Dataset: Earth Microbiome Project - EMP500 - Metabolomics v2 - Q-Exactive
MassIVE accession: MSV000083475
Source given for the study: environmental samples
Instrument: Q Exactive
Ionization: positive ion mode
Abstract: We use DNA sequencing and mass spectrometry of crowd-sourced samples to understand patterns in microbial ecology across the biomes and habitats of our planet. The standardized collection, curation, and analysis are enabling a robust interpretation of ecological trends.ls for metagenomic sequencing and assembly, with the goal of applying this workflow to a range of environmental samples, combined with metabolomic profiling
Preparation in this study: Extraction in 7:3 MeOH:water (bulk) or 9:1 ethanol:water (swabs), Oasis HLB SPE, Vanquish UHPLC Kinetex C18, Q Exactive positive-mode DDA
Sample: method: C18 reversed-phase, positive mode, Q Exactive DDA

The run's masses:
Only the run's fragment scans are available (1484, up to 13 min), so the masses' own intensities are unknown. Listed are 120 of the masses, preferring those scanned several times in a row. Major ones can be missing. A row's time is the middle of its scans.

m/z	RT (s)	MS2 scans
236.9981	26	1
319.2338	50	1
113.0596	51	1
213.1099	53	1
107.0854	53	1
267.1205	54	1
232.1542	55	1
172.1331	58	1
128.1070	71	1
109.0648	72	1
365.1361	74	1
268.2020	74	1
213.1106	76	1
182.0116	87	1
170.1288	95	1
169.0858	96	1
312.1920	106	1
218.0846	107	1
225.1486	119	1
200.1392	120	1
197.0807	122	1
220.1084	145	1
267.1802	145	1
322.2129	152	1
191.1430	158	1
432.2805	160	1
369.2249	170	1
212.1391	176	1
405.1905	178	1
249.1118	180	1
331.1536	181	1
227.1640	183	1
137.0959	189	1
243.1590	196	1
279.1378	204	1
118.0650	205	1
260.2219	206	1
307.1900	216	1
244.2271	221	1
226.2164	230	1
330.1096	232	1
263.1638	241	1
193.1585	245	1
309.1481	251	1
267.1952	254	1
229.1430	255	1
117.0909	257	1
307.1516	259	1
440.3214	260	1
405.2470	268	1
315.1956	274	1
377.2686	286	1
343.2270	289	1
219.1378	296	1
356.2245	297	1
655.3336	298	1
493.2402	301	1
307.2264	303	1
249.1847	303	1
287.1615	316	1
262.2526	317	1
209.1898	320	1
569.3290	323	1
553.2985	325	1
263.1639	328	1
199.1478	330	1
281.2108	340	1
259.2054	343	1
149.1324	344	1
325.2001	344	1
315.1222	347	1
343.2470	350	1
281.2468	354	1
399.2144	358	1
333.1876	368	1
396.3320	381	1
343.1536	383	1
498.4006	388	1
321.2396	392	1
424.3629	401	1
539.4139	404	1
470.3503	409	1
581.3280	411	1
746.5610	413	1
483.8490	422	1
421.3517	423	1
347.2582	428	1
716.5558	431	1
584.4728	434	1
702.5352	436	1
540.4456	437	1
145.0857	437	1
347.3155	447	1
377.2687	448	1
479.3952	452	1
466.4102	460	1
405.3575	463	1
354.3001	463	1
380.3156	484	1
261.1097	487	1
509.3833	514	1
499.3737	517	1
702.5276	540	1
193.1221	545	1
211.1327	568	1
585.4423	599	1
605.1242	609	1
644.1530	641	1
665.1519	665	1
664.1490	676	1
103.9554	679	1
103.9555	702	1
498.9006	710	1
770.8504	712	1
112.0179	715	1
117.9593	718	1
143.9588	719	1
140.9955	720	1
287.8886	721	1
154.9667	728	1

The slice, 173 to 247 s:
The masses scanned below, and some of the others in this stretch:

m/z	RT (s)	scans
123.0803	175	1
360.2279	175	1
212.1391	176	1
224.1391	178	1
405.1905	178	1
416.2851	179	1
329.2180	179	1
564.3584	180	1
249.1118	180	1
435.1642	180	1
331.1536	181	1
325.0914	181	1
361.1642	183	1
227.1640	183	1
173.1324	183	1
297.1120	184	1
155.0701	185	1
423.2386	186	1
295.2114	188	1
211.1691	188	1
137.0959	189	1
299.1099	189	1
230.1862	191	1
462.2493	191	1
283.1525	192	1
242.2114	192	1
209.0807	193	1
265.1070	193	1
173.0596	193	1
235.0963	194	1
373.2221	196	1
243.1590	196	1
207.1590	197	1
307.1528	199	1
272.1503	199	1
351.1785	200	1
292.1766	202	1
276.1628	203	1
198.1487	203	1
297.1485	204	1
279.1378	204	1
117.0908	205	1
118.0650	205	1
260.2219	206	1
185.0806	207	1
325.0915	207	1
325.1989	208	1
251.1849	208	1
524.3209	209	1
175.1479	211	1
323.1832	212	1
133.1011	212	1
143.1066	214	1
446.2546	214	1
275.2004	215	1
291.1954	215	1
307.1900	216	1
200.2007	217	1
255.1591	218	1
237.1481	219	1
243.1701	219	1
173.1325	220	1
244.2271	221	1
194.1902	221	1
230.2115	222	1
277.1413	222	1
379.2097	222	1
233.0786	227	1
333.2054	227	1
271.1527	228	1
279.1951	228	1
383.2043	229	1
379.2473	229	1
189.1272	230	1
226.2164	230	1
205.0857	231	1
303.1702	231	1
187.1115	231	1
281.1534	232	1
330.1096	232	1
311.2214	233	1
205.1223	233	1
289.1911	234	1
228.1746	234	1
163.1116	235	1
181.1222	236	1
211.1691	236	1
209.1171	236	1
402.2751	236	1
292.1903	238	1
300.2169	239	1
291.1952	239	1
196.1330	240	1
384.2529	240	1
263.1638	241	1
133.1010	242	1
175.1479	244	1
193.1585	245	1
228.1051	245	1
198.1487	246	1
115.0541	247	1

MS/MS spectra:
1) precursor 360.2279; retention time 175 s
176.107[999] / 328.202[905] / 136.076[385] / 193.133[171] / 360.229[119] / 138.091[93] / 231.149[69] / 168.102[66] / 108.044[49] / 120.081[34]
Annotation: C20H30N3O3+; most likely C20H29N3O3 as [M+H]+. No structure assigned. (p = 0.82).
Peaks: 108.044 C6H6NO+; 136.076 C8H10NO+; 138.091 C8H12NO+; 168.102 C9H14NO2+; 176.107 C11H14NO+; 193.133 C11H17N2O+; 231.149 C14H19N2O+; 328.202 C19H26N3O2+ (CH4O lost); 360.229 precursor

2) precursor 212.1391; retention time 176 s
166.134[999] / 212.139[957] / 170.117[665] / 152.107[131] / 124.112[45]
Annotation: C10H18N3O2+; most likely C10H17N3O2 as [M+H]+. No structure assigned. (p = 0.98). Class: Carboxylic acids and derivatives.
Peaks: 124.112 C8H14N+ (C2H4N2O2 lost); 152.107 C9H14NO+ (CH4N2O lost); 166.134 C9H16N3+ (CH2O2 lost); 170.117 C9H16NO2+ (CH2N2 lost); 212.139 precursor
Structure candidates for C10H17N3O2 [M+H]+, most likely first: CCCCCC1=CC(C(=O)O)N=C(N)N1 (in silico) 0.07; 4-amino-2-pentyl-1H-pyrimidine-4-carboxylic acid, CCCCCC1=NC(N)(C(=O)O)C=CN1 0.03; other 0.90

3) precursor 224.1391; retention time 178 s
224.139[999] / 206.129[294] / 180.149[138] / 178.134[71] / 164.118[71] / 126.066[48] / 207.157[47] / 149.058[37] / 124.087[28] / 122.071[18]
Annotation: C11H18N3O2+; most likely C11H17N3O2 as [M+H]+. No structure assigned. (p = 0.86).
Peaks: 122.071 C6H8N3+; 124.087 C6H10N3+; 126.066 C5H8N3O+ (C6H10O lost); 149.058 C7H7N3O+•; 164.118 C9H14N3+ (C2H4O2 lost); 178.134 C10H16N3+ (CH2O2 lost); 180.149 C10H18N3+ (CO2 lost); 206.129 C11H16N3O+ (H2O lost); 224.139 precursor

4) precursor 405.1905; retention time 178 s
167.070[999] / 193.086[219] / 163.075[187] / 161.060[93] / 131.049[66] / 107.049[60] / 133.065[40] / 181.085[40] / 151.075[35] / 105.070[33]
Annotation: The ion is C22H29O7+. (p = 1.00).
Peaks: 107.049 C7H7O+; 131.049 C9H7O+; 161.060 C10H9O2+; 163.075 C10H11O2+; 167.070 C9H11O3+; 193.086 C11H13O3+

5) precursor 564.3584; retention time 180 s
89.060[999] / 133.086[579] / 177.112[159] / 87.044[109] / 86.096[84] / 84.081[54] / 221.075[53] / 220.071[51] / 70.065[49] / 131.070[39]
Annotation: The ion is C24H54NO13+. (p = 1.00).
Peaks: 87.044 C4H7O2+; 89.060 C4H9O2+; 133.086 C6H13O3+; 177.112 C8H17O4+

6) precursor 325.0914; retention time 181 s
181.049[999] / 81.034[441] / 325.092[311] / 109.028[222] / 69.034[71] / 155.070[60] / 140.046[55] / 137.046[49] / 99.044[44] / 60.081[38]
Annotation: The ion is C15H17O8+. (p = 0.98).
Peaks: 69.034 C4H5O+; 81.034 C5H5O+; 99.044 C5H7O2+; 109.028 C6H5O2+; 155.070 C8H11O3+; 181.049 C9H9O4+; 325.092 precursor
Structure candidates for C15H20O10 [M+H-2H2O]+, most likely first: COc1cc(C(=O)OCC2OC(O)C(O)C(O)C2O)cc(OC)c1O 0.28; other 0.72

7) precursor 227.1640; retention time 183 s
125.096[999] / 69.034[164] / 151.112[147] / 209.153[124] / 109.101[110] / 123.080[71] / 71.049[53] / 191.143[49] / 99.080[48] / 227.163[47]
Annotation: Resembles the [M+H-H2O]+ spectrum of 10-Hydroxydecanoic acid (O=C(O)CCCCCCCCCO, m/z 171.1380); the precursor differs by +C3H4O. That gives C13H23O3+. The formula is firmer than the structure.
Peaks: 69.034 C4H5O+; 71.049 C4H7O+; 99.080 C6H11O+; 109.101 C8H13+; 123.080 C8H11O+; 125.096 C8H13O+; 151.112 C10H15O+ (C3H8O2 lost); 191.143 C13H19O+ (2 H2O lost); 209.153 C13H21O2+ (H2O lost); 227.163 precursor

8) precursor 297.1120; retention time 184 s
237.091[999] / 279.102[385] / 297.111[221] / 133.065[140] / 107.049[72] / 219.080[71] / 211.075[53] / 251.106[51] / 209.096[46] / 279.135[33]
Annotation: C18H17O4+; most likely C18H16O4 as [M+H]+. No structure assigned. (p = 0.94).
Peaks: 107.049 C7H7O+; 133.065 C9H9O+; 209.096 C15H13O+ (C3H4O3 lost); 211.075 C14H11O2+ (C4H6O2 lost); 219.080 C16H11O+ (C2H6O3 lost); 237.091 C16H13O2+ (C2H4O2 lost); 251.106 C17H15O2+ (CH2O2 lost); 279.102 C18H15O3+ (H2O lost); 297.111 precursor
Structure candidates for C18H16O4 [M+H]+, most likely first: O=C1CCc2ccc(O)c(c2)Oc2ccc(cc2)C=CCO1 0.24; O=C1CCc2ccc(O)c(c2)Oc2cccc(c2)C=CCO1 0.12; other 0.64

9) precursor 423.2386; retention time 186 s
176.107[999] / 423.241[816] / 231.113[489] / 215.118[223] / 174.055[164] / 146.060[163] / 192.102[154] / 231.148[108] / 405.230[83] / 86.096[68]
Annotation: Ion formula probably C24H31N4O3+. (p = 0.81).
Peaks: 86.096 C5H12N+; 146.060 C9H8NO+; 174.055 C10H8NO2+; 176.107 C11H14NO+; 192.102 C11H14NO2+; 215.118 C13H15N2O+; 231.113 C13H15N2O2+; 231.148 C14H19N2O+; 405.230 C24H29N4O2+ (H2O lost); 423.241 precursor

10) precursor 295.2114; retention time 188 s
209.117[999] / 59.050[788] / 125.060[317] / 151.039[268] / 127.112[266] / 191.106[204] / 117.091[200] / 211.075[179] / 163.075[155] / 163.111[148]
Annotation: C14H31O6+; most likely C14H30O6 as [M+H]+. No structure assigned. (p = 0.89).
Peaks: 59.050 C3H7O+; 117.091 C6H13O2+; 125.060 C7H9O2+; 127.112 C8H15O+; 163.111 C11H15O+

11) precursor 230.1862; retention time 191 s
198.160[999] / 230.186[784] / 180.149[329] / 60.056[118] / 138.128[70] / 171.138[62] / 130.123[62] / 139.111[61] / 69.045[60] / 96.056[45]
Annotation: C11H24N3O2+; most likely C11H23N3O2 as [M+H]+. No structure assigned. (p = 0.86).
Peaks: 69.045 C3H5N2+; 96.056 C4H6N3+; 130.123 C7H16NO+; 138.128 C9H16N+ (C2H8N2O2 lost); 139.111 C9H15O+ (C2H9N3O lost); 171.138 C10H19O2+ (CH5N3 lost); 180.149 C10H18N3+; 198.160 C10H20N3O+ (CH4O lost); 230.186 precursor

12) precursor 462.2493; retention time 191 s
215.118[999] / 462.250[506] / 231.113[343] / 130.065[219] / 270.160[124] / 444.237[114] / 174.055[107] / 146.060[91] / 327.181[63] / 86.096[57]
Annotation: C26H32N5O3+; most likely C26H31N5O3 as [M+H]+. No structure assigned. (p = 0.93).
Peaks: 86.096 C5H12N+; 130.065 C9H8N+; 146.060 C9H8NO+; 174.055 C10H8NO2+; 215.118 C13H15N2O+; 231.113 C13H15N2O2+; 270.160 C16H20N3O+; 327.181 C18H23N4O2+; 444.237 C26H30N5O2+ (H2O lost); 462.250 precursor
Structure candidates for C26H31N5O3 [M+H]+, most likely first: O=C(Cc1c[nH]c2ccccc12)NCCCNCCCNC(=O)Cc1c[nH]c2ccc(O)cc12 (in silico) 0.11; O=C(Cc1c[nH]c2ccccc12)NCCCNCCCNC(=O)Cc1c[nH]c2cccc(O)c12 (in silico) 0.04; other 0.85

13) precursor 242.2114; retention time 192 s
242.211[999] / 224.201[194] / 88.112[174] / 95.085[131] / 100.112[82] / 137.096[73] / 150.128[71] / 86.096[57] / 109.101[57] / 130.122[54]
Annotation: C14H28NO2+; most likely C14H27NO2 as [M+H]+. No structure assigned. (p = 0.82).
Peaks: 86.096 C5H12N+; 88.112 C5H14N+; 95.085 C7H11+; 100.112 C6H14N+; 109.101 C8H13+; 130.122 C7H16NO+; 224.201 C14H26NO+ (H2O lost); 242.211 precursor

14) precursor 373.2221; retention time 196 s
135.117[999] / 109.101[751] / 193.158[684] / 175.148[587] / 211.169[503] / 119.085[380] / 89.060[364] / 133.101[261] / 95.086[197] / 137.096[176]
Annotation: Precursor loses C6H10O5 to 211.169, C6H12O6 to 193.158. Low-mass fragments fit 137.096 C9H13O+, 135.117 C10H15+, 133.101 C10H13+, 119.085 C9H11+, 109.101 C8H13+, 95.086 C7H11+, 89.060 C4H9O2+. Often a marker: 89.060 (polyethylene glycol unit); isomers are possible. Formula: undetermined. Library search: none.

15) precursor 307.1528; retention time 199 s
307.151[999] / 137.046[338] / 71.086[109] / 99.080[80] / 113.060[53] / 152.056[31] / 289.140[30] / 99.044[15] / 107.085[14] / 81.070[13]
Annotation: Ion formula probably C15H24NaO5+. This scan alone may not settle the call.

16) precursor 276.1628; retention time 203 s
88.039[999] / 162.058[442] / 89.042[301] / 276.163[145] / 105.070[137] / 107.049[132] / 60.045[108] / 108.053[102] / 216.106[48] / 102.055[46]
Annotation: Ion C13H26NO3S+; neutral C13H25NO3S, RDBE 2; structure open.
Peaks: 60.045 C2H6NO+; 88.039 C3H6NO2+; 102.055 C4H8NO2+; 105.070 C8H9+; 107.049 C7H7O+; 162.058 C6H12NO2S+; 216.106 C10H18NO2S+ (C3H8O lost); 276.163 precursor

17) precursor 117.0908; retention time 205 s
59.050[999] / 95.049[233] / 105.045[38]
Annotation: The ion is C6H13O2+. (p = 1.00).
Peaks: 59.050 C3H7O+ (C3H6O lost)

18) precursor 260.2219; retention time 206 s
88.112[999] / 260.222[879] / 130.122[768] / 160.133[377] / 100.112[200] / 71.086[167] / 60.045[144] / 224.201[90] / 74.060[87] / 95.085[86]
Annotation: The ion is C14H30NO3+. (p = 0.96).
Peaks: 60.045 C2H6NO+; 71.086 C5H11+; 74.060 C3H8NO+; 88.112 C5H14N+; 95.085 C7H11+; 100.112 C6H14N+; 130.122 C7H16NO+; 160.133 C8H18NO2+; 224.201 C14H26NO+ (2 H2O lost); 260.222 precursor

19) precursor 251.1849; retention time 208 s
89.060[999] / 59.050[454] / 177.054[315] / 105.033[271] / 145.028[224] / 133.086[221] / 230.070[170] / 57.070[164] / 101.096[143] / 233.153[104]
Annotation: [M+H]+ of C12H26O5; a weak lead is Tetraethyleneglycol monobutyl ether, CCCCOCCOCCOCCOCCO or something close to it. This scan alone may not settle the call. (p = 0.51).
Peaks: 57.070 C4H9+; 59.050 C3H7O+; 89.060 C4H9O2+; 101.096 C6H13O+; 133.086 C6H13O3+
Structure candidates for C12H26O5 [M+H]+, most likely first: Tetraethyleneglycol monobutyl ether, CCCCOCCOCCOCCOCCO 0.26; other 0.74

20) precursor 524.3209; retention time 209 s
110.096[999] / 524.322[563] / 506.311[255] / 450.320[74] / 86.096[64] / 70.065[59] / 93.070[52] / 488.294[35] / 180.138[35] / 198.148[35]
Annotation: C28H46NO8+; most likely C28H45NO8 as [M+H]+. No structure assigned. (p = 0.78).
Peaks: 70.065 C4H8N+; 86.096 C5H12N+; 93.070 C7H9+; 110.096 C7H12N+; 450.320 C26H44NO5+ (C2H2O3 lost); 506.311 C28H44NO7+ (H2O lost); 524.322 precursor

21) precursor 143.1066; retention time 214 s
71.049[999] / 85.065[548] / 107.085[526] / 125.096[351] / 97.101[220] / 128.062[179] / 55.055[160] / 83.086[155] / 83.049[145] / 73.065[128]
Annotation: C8H15O2+; most likely C8H14O2 as [M+H]+. No structure assigned. (p = 0.89).
Peaks: 55.055 C4H7+ (C4H8O2 lost); 71.049 C4H7O+ (C4H8O lost); 73.065 C4H9O+ (C4H6O lost); 83.049 C5H7O+ (C3H8O lost); 83.086 C6H11+ (C2H4O2 lost); 85.065 C5H9O+ (C3H6O lost); 97.101 C7H13+ (CH2O2 lost); 107.085 C8H11+ (2 H2O lost); 125.096 C8H13O+ (H2O lost)

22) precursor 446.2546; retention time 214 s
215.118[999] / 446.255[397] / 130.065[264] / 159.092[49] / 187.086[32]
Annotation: The ion is C26H32N5O2+. (p = 0.97). Class: Indoles and derivatives.
Peaks: 130.065 C9H8N+; 159.092 C10H11N2+; 215.118 C13H15N2O+; 446.255 precursor

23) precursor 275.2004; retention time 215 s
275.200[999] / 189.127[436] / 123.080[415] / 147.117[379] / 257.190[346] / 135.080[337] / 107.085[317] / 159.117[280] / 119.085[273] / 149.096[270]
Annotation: The ion is C18H27O2+. (p = 1.00).
Peaks: 107.085 C8H11+; 119.085 C9H11+; 123.080 C8H11O+; 135.080 C9H11O+; 147.117 C11H15+; 149.096 C10H13O+; 159.117 C12H15+; 189.127 C13H17O+ (C5H10O lost); 257.190 C18H25O+ (H2O lost); 275.200 precursor

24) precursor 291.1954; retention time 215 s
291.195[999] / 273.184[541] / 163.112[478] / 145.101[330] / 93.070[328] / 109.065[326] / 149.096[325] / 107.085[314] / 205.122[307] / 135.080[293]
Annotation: The ion is C18H27O3+. (p = 1.00).
Peaks: 93.070 C7H9+; 107.085 C8H11+; 109.065 C7H9O+; 135.080 C9H11O+; 145.101 C11H13+; 149.096 C10H13O+; 163.112 C11H15O+; 205.122 C13H17O2+ (C5H10O lost); 273.184 C18H25O2+ (H2O lost); 291.195 precursor

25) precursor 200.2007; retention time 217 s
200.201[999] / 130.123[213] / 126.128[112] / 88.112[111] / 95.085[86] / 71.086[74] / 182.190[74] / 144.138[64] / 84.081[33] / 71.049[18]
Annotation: The ion is C12H26NO+. (p = 1.00).
Peaks: 71.049 C4H7O+; 71.086 C5H11+; 84.081 C5H10N+; 88.112 C5H14N+; 95.085 C7H11+; 126.128 C8H16N+ (C4H10O lost); 130.123 C7H16NO+ (C5H10 lost); 144.138 C8H18NO+ (C4H8 lost); 182.190 C12H24N+ (H2O lost); 200.201 precursor

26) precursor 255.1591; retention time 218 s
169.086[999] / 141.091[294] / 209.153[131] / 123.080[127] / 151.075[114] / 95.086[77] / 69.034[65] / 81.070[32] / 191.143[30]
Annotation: The ion is C14H23O4+. (p = 1.00).
Peaks: 69.034 C4H5O+; 95.086 C7H11+; 123.080 C8H11O+; 141.091 C8H13O2+; 151.075 C9H11O2+; 169.086 C9H13O3+ (C5H10O lost); 209.153 C13H21O2+ (CH2O2 lost)

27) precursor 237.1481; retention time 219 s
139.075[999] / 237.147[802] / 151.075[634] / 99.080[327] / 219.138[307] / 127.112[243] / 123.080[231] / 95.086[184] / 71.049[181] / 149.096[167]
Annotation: The ion is C14H21O3+. (p = 1.00).
Peaks: 71.049 C4H7O+; 95.086 C7H11+; 99.080 C6H11O+; 123.080 C8H11O+; 127.112 C8H15O+; 139.075 C8H11O2+ (C6H10O lost); 149.096 C10H13O+ (C4H8O2 lost); 151.075 C9H11O2+ (C5H10O lost); 219.138 C14H19O2+ (H2O lost); 237.147 precursor

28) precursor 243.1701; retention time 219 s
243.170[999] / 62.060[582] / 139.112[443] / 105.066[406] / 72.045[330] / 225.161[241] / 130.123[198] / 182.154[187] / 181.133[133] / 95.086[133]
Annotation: Ion formula probably C12H23N2O3+. (p = 0.80).
Peaks: 62.060 C2H8NO+; 72.045 C3H6NO+; 95.086 C7H11+; 105.066 C3H9N2O2+; 130.123 C7H16NO+; 139.112 C9H15O+; 181.133 C10H17N2O+ (C2H6O2 lost); 182.154 C11H20NO+ (CH3NO2 lost); 225.161 C12H21N2O2+ (H2O lost); 243.170 precursor
Structure candidates for C12H22N2O3 [M+H]+, most likely first: 1-(2-hydroxyethyl)-3-(6-oxaspiro[4.5]decan-9-yl)urea, O=C(NCCO)NC1CCOC2(CCCC2)C1 0.14; other 0.86

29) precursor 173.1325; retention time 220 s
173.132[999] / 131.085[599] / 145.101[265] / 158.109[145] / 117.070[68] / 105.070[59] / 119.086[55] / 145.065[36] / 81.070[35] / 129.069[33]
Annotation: The ion is C13H17+. (p = 1.00).
Peaks: 81.070 C6H9+ (C7H8 lost); 105.070 C8H9+ (C5H8 lost); 117.070 C9H9+ (C4H8 lost); 119.086 C9H11+ (C4H6 lost); 129.069 C10H9+ (C3H8 lost); 131.085 C10H11+ (C3H6 lost); 145.101 C11H13+ (C2H4 lost); 158.109 C12H14+•; 173.132 precursor

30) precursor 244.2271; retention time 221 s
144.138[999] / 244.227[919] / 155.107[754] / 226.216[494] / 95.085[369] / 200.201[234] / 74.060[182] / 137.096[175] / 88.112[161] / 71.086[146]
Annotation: C14H30NO2+; most likely C14H29NO2 as [M+H]+. No structure assigned. (p = 0.82).
Peaks: 71.086 C5H11+; 74.060 C3H8NO+; 88.112 C5H14N+; 95.085 C7H11+; 144.138 C8H18NO+; 200.201 C12H26NO+ (C2H4O lost); 226.216 C14H28NO+ (H2O lost); 244.227 precursor

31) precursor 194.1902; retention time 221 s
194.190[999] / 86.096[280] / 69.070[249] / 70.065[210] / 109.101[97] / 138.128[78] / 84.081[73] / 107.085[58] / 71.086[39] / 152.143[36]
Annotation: The ion is C13H24N+. (p = 0.98).
Peaks: 69.070 C5H9+; 70.065 C4H8N+; 71.086 C5H11+; 84.081 C5H10N+; 86.096 C5H12N+; 107.085 C8H11+ (C5H13N lost); 109.101 C8H13+ (C5H11N lost); 138.128 C9H16N+ (C4H8 lost); 152.143 C10H18N+ (C3H6 lost); 194.190 precursor

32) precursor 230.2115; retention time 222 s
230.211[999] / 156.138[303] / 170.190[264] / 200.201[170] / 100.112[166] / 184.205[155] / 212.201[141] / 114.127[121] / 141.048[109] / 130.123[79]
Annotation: The ion is C13H28NO2+. (p = 0.97).
Peaks: 100.112 C6H14N+; 114.127 C7H16N+; 130.123 C7H16NO+; 156.138 C9H18NO+ (C4H10O lost); 170.190 C11H24N+ (C2H4O2 lost); 184.205 C12H26N+ (CH2O2 lost); 200.201 C12H26NO+ (CH2O lost); 212.201 C13H26NO+ (H2O lost); 230.211 precursor

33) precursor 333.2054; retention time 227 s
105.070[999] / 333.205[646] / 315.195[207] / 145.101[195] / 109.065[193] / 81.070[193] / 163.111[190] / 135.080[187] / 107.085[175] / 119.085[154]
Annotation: Level 3: related to the [M+H-2H2O]+ ion of a known compound, CC1CCC2(CO)C(C(=O)O)=CCCC2C1(C)CCC(CO)CCO, with +O -H2 (+13.9793 Da). That gives C20H29O4+. Treat the relationship as a lead only.
Peaks: 81.070 C6H9+; 105.070 C8H9+; 107.085 C8H11+; 109.065 C7H9O+; 119.085 C9H11+; 135.080 C9H11O+; 145.101 C11H13+; 163.111 C11H15O+; 315.195 C20H27O3+ (H2O lost); 333.205 precursor

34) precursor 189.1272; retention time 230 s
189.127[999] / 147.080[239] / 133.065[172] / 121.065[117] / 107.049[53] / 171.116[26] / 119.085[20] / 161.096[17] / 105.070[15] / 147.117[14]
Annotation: Level 3: related to the [M+H-H2O]+ ion of a known compound, Cc1ccc2c(c1)C1(C(C)C)CCC2(C)OO1, with -C2H2 (-26.0157 Da). That gives C13H17O+. The scaffold is a hypothesis.
Peaks: 105.070 C8H9+ (C5H8O lost); 119.085 C9H11+ (C4H6O lost); 121.065 C8H9O+ (C5H8 lost); 133.065 C9H9O+ (C4H8 lost); 147.080 C10H11O+ (C3H6 lost); 147.117 C11H15+ (C2H2O lost); 161.096 C11H13O+ (C2H4 lost); 171.116 C13H15+ (H2O lost); 189.127 precursor

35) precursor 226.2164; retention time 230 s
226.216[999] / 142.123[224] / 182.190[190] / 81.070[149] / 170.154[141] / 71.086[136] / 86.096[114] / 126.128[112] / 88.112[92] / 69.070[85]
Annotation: The ion is C14H28NO+. (p = 1.00).
Peaks: 69.070 C5H9+; 71.086 C5H11+; 81.070 C6H9+; 86.096 C5H12N+; 88.112 C5H14N+; 126.128 C8H16N+; 142.123 C8H16NO+ (C6H12 lost); 170.154 C10H20NO+ (C4H8 lost); 182.190 C12H24N+ (C2H4O lost); 226.216 precursor

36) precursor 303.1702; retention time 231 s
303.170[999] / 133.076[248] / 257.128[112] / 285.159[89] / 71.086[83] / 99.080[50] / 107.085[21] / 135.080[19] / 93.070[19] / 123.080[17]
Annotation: Ion formula probably C17H23N2O3+. (p = 0.68).
Peaks: 71.086 C5H11+; 93.070 C7H9+; 99.080 C6H11O+; 107.085 C8H11+; 123.080 C8H11O+; 133.076 C8H9N2+; 257.128 C15H17N2O2+ (C2H6O lost); 285.159 C17H21N2O2+ (H2O lost); 303.170 precursor

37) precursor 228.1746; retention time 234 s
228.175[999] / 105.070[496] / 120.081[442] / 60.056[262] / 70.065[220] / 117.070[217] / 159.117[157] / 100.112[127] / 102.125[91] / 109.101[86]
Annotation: C16H22N+; most likely C16H21N as [M+H]+. No structure assigned. (p = 0.76).
Peaks: 70.065 C4H8N+; 100.112 C6H14N+; 105.070 C8H9+; 109.101 C8H13+; 117.070 C9H9+; 120.081 C8H10N+; 159.117 C12H15+ (C4H7N lost); 228.175 precursor

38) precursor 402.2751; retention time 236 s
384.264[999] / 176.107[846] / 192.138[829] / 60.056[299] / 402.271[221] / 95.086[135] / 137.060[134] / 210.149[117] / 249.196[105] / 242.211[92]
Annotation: The ion is C23H36N3O3+. (p = 0.91).
Peaks: 95.086 C7H11+; 137.060 C8H9O2+; 176.107 C11H14NO+; 192.138 C12H18NO+; 210.149 C12H20NO2+; 242.211 C14H28NO2+; 249.196 C15H25N2O+; 384.264 C23H34N3O2+ (H2O lost); 402.271 precursor

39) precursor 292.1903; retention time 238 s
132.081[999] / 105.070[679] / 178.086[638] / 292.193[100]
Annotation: C17H26NO3+; most likely C17H25NO3 as [M+H]+. No structure assigned. (p = 0.99).
Peaks: 105.070 C8H9+; 132.081 C9H10N+; 178.086 C10H12NO2+; 292.193 precursor
Structure candidates for C17H25NO3 [M+H]+, most likely first: CCCCCC(=O)CC(NCCc1ccccc1)C(=O)O (in silico) 0.21; other 0.79

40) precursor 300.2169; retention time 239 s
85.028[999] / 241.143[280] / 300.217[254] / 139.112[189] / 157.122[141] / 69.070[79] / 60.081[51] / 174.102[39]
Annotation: Fragments are those of a acylcarnitine. Mass fits CAR 9:1, C16H29NO4, as [M+H]+.
Peaks: 60.081 C3H10N+; 69.070 C5H9+; 85.028 C4H5O2+; 139.112 C9H15O+; 157.122 C9H17O2+; 241.143 C13H21O4+ (C3H9N lost); 300.217 precursor

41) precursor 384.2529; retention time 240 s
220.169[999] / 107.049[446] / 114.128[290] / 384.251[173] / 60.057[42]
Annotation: Ion formula probably C24H34NO3+. (p = 0.78).
Peaks: 107.049 C7H7O+; 114.128 C7H16N+; 220.169 C14H22NO+; 384.251 precursor

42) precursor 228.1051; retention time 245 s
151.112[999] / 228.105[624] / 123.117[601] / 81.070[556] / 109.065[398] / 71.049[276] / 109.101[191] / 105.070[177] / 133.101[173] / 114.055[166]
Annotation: The ion is C11H18NO2S+. (p = 0.98).
Peaks: 71.049 C4H7O+; 81.070 C6H9+; 105.070 C8H9+; 109.065 C7H9O+; 109.101 C8H13+; 114.055 C5H8NO2+; 123.117 C9H15+; 133.101 C10H13+ (CH5NO2S lost); 151.112 C10H15O+ (CH3NOS lost); 228.105 precursor

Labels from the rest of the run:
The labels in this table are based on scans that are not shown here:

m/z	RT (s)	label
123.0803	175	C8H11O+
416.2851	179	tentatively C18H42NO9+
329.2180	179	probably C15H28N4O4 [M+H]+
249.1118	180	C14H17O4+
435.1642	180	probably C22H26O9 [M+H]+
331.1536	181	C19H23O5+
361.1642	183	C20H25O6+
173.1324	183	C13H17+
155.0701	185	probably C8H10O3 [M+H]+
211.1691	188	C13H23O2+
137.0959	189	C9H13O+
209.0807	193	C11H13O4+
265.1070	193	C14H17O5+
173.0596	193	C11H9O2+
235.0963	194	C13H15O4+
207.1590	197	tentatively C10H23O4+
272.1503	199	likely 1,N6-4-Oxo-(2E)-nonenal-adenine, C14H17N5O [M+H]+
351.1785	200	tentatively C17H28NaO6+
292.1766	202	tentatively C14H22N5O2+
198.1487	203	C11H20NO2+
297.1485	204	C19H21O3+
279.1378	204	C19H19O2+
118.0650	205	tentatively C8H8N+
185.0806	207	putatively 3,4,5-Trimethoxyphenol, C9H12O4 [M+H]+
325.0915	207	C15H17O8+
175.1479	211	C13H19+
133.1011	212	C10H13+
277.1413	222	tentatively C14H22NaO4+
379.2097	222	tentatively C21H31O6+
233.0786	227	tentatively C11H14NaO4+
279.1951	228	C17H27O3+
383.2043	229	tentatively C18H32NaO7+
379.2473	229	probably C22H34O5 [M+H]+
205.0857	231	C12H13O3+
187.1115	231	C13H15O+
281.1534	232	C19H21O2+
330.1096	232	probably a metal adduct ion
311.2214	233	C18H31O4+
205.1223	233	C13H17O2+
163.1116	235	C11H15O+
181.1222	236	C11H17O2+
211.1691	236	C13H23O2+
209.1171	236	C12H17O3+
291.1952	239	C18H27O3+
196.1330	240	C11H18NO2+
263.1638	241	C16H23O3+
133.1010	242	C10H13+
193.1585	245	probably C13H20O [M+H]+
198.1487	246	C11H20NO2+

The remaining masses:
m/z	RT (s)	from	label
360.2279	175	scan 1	probably C20H29N3O3 [M+H]+
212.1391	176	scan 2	probably C10H17N3O2 [M+H]+
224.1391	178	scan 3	probably C11H17N3O2 [M+H]+
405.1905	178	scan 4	C22H29O7+
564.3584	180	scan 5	C24H54NO13+
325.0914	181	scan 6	C15H17O8+
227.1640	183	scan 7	C13H23O3+
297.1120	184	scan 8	probably C18H16O4 [M+H]+
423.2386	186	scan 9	tentatively C24H31N4O3+
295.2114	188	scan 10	probably C14H30O6 [M+H]+
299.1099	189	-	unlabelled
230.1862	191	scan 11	probably C11H23N3O2 [M+H]+
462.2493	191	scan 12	probably C26H31N5O3 [M+H]+
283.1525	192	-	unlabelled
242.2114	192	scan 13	probably C14H27NO2 [M+H]+
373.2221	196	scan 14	unlabelled
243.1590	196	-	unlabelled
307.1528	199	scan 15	tentatively C15H24NaO5+
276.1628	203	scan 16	C13H26NO3S+
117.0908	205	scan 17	C6H13O2+
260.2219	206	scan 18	C14H30NO3+
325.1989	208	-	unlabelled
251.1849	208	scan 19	tentatively Tetraethyleneglycol monobutyl ether or an isomer, C12H26O5 [M+H]+, usually a lab contaminant
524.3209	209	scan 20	probably C28H45NO8 [M+H]+
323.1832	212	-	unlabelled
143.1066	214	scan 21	probably C8H14O2 [M+H]+
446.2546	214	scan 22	C26H32N5O2+
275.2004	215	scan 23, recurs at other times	C18H27O2+ (perhaps background, or a peak's tail)
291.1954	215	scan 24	C18H27O3+
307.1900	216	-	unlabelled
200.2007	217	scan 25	C12H26NO+
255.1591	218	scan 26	C14H23O4+
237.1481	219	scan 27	C14H21O3+
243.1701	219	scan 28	tentatively C12H23N2O3+
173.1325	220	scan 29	C13H17+
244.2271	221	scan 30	probably C14H29NO2 [M+H]+
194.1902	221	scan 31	C13H24N+
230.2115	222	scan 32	C13H28NO2+
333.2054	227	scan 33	C20H29O4+
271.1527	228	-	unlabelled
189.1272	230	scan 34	C13H17O+
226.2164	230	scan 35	C14H28NO+
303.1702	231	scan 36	tentatively C17H23N2O3+
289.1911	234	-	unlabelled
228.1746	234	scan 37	probably C16H21N [M+H]+
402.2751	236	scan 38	C23H36N3O3+
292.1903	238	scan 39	probably C17H25NO3 [M+H]+
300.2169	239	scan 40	CAR 9:1, C16H29NO4 [M+H]+
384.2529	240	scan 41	tentatively C24H34NO3+
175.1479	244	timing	probably [M+H-H2O]+ of the molecule that gives 193.1585 (C13H20O)
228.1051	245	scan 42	C11H18NO2S+
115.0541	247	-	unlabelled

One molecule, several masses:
- At 245 s, 2 masses probably come from one molecule, C13H20O: 193.1585 [M+H]+ and 175.1479 [M+H-H2O]+.